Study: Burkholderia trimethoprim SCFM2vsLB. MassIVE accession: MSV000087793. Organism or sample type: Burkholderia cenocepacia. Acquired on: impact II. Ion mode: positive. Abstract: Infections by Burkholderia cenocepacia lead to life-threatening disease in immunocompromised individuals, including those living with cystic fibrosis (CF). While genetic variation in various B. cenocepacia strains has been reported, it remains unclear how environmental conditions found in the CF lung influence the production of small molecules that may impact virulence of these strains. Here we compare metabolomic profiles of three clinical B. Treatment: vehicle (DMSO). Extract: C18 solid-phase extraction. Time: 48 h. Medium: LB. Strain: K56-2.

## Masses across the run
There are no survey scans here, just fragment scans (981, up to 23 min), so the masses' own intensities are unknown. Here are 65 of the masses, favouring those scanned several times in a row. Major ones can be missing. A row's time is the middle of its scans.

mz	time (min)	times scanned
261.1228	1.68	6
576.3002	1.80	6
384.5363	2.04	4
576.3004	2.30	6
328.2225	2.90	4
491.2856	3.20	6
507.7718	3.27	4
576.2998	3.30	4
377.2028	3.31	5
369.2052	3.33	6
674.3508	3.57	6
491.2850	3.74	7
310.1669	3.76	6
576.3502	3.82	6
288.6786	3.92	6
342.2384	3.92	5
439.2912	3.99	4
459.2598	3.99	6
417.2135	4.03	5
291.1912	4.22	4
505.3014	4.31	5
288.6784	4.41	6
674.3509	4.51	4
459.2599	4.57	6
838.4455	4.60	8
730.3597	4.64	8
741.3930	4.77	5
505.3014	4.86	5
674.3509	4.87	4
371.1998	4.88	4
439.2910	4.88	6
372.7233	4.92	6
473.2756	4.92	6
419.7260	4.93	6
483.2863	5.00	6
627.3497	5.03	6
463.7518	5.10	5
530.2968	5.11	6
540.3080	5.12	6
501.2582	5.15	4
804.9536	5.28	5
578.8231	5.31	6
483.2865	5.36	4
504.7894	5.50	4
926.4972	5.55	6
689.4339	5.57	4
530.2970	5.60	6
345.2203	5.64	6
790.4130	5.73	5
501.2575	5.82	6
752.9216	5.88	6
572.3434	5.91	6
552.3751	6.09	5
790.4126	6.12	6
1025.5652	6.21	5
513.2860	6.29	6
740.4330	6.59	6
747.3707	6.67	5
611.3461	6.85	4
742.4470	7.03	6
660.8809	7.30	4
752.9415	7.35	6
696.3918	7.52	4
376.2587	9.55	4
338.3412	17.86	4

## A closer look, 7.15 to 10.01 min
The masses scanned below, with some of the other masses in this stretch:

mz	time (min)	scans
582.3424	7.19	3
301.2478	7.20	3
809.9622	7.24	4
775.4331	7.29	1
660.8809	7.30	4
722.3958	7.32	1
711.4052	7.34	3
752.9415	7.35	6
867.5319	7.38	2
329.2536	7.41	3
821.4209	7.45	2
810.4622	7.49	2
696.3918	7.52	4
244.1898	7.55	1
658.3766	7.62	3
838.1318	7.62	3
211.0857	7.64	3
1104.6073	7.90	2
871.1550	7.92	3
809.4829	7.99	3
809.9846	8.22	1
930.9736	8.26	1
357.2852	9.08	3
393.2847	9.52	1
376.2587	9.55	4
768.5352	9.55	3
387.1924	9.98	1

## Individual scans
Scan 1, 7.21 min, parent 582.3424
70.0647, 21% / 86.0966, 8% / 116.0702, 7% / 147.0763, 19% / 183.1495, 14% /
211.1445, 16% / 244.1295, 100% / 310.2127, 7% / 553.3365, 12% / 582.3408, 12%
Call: Fragments with one fitting formula: 116.0702 C5H10NO2+, 86.0966 C5H12N+, 70.0647 C4H8N+. Often a marker: 70.0647 (proline immonium); isomers are possible.

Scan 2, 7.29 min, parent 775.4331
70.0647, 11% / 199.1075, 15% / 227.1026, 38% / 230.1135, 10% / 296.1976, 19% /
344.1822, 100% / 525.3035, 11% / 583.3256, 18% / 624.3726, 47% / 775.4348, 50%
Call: Best ion formula, uncertain: C40H60N6NaO8+. This ion alone may not settle the call.
Fragment ions:
- 775.4348: C40H60N6NaO8+ precursor
- 70.0647: C4H8N+

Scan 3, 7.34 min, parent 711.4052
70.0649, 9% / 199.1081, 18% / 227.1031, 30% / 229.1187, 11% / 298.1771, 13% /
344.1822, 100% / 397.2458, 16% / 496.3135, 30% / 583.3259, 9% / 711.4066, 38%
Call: Fragments with one fitting formula: 70.0649 C4H8N+.

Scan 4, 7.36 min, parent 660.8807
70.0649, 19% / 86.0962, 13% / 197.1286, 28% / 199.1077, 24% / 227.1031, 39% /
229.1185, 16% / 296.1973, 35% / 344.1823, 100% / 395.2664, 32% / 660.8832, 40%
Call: Fragments with one fitting formula: 86.0962 C5H12N+, 70.0649 C4H8N+. Often a marker: 70.0649 (proline immonium); isomers are possible.

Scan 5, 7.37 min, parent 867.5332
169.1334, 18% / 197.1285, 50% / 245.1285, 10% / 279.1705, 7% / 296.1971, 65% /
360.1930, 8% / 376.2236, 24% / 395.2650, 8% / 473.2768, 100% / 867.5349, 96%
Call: Best ion formula, uncertain: C45H71N8O9+.
Fragment ions:
- 867.5349: C45H71N8O9+ precursor
- 296.1971: C15H26N3O3+
- 197.1285: C10H17N2O2+
- 169.1334: C9H17N2O+

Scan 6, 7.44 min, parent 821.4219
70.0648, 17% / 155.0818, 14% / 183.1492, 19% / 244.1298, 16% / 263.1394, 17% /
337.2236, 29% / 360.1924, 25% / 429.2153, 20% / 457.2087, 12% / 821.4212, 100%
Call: Fragments with one fitting formula: 70.0648 C4H8N+. Often a marker: 70.0648 (proline immonium); isomers are possible.

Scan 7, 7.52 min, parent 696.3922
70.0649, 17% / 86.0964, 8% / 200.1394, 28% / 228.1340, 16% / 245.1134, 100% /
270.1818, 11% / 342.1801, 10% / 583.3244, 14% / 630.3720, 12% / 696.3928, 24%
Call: Fragments with one fitting formula: 86.0964 C5H12N+, 70.0649 C4H8N+. Often a marker: 70.0649 (proline immonium); isomers are possible.

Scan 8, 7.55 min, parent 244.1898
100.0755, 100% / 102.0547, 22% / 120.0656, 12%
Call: Likely formula C13H25NO3 ([M+H]+, ion C13H26NO3+).
Candidates for C13H25NO3 [M+H]+, with the chance of each:
- Val-C8:0, CCCCCCCC(=O)NC(C(=O)O)C(C)C: 26%
- 5-(octanoylamino)pentanoic acid, CCCCCCCC(=O)NCCCCC(=O)O (in silico): 5%
- something else: 69%
Fragment ions:
- 120.0656: C4H10NO3+ loss of C9H16
- 102.0547: C4H8NO2+ loss of C9H18O
- 100.0755: C5H10NO+ loss of C8H16O2

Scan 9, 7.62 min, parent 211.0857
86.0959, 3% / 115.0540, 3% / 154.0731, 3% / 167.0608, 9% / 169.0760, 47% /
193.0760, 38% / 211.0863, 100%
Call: [M+H]+ of C13H10N2O, probably 1-acetyl beta carboline, CC(=O)c1nccc2c1[nH]c1ccccc12.
Candidates for C13H10N2O [M+H]+, with the chance of each:
- 1-acetyl beta carboline, CC(=O)c1nccc2c1[nH]c1ccccc12: 74%
- 1-(3H-benzo[e]benzimidazol-2-yl)ethanone, CC(=O)c1nc2c(ccc3ccccc32)[nH]1: 5%
- something else: 21%
Fragment ions:
- 211.0863: C13H11N2O+ precursor
- 193.0760: C13H9N2+ loss of H2O
- 169.0760: C11H9N2+ loss of C2H2O
- 167.0608: C11H7N2+ loss of C2H4O
- 115.0540: C9H7+ loss of C4H4N2O

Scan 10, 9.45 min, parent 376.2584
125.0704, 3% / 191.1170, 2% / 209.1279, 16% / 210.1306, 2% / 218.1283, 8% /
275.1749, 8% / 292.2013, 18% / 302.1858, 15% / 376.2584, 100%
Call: Tentatively CC(C)(C)C(=O)Nc1cc(NC(=O)C(C)(C)C)cc(NC(=O)C(C)(C)C)c1 (C21H33N3O3, [M+H]+). Likely class: Benzene and substituted derivatives.
Candidates for C21H33N3O3 [M+H]+, with the chance of each:
- CC(C)(C)C(=O)Nc1cc(NC(=O)C(C)(C)C)cc(NC(=O)C(C)(C)C)c1: 69%
- something else: 31%
Fragment ions:
- 376.2584: C21H34N3O3+ precursor
- 302.1858: C17H24N3O2+ loss of C4H10O
- 292.2013: C16H26N3O2+ loss of C5H8O
- 275.1749: C16H23N2O2+ loss of C5H11NO
- 218.1283: C12H16N3O+ loss of C9H18O2
- 209.1279: C11H17N2O2+ loss of C10H17NO
- 191.1170: C11H15N2O+ loss of C10H19NO2
- 125.0704: C6H9N2O+

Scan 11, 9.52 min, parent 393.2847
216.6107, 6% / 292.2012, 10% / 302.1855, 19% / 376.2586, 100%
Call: Elutes with scan 10, and together they fit one molecule, C21H33N3O3, as [M+H]+ there and [M+NH4]+ here. Tentatively CC(C)(C)C(=O)Nc1cc(NC(=O)C(C)(C)C)cc(NC(=O)C(C)(C)C)c1 (C21H33N3O3, [M+NH4]+).
Candidates for C21H33N3O3 [M+NH4]+, with the chance of each:
- CC(C)(C)C(=O)Nc1cc(NC(=O)C(C)(C)C)cc(NC(=O)C(C)(C)C)c1: 65%
- something else: 35%
Fragment ions:
- 376.2586: C21H34N3O3+ loss of NH3
- 292.2012: C16H26N3O2+ loss of C5H11NO

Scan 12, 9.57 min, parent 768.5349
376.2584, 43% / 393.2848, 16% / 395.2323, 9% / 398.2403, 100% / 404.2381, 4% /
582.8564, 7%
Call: Appears at about the same time as scan 10, and the two masses fit one molecule, C21H33N3O3, as [M+H]+ there and [2M+NH4]+ here. Tentatively CC(C)(C)C(=O)Nc1cc(NC(=O)C(C)(C)C)cc(NC(=O)C(C)(C)C)c1 (C21H33N3O3, [2M+NH4]+). This ion alone may not settle the call.

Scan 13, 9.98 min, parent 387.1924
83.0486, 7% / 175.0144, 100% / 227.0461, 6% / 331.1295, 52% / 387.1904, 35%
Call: Best ion formula, uncertain: C21H27N2O5+. This scan alone may not settle the call.
Fragment ions:
- 387.1904: C21H27N2O5+ precursor
- 331.1295: C17H19N2O5+ loss of C4H8
- 227.0461: C12H7N2O3+ loss of C9H20O2
- 83.0486: C5H7O+

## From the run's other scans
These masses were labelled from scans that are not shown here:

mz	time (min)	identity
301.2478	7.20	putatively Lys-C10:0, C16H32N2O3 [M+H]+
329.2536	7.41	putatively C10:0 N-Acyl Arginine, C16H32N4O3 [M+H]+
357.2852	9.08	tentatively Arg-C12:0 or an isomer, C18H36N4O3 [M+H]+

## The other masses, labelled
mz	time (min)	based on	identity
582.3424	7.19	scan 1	unlabelled
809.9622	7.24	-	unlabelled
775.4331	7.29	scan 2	tentatively C40H60N6NaO8+
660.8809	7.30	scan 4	unlabelled
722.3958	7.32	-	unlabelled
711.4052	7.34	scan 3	unlabelled
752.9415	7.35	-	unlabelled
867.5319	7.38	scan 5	tentatively C45H71N8O9+
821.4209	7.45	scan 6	unlabelled
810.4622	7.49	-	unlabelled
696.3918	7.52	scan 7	unlabelled
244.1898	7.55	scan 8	probably C13H25NO3 [M+H]+
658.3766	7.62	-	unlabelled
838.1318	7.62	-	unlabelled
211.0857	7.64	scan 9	likely 1-acetyl beta carboline, C13H10N2O [M+H]+
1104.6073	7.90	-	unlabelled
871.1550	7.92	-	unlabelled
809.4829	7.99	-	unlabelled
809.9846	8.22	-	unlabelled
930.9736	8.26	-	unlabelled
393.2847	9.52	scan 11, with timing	probably [M+NH4]+ of the molecule that gives 376.2587 (C21H33N3O3), usually a lab contaminant
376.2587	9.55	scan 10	tentatively CC(C)(C)C(=O)Nc1cc(NC(=O)C(C)(C)C)cc(NC(=O)C(C)(C)C)c1, C21H33N3O3 [M+H]+, usually a lab contaminant
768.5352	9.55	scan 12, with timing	probably [2M+NH4]+ of the molecule that gives 376.2587 (C21H33N3O3), usually a lab contaminant
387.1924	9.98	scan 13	tentatively C21H27N2O5+

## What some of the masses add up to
- At 9.55 min, 3 masses probably come from one molecule, tentatively CC(C)(C)C(=O)Nc1cc(NC(=O)C(C)(C)C)cc(NC(=O)C(C)(C)C)c1 (C21H33N3O3), usually a lab contaminant: 376.2587 [M+H]+, 393.2847 [M+NH4]+ and 768.5352 [2M+NH4]+.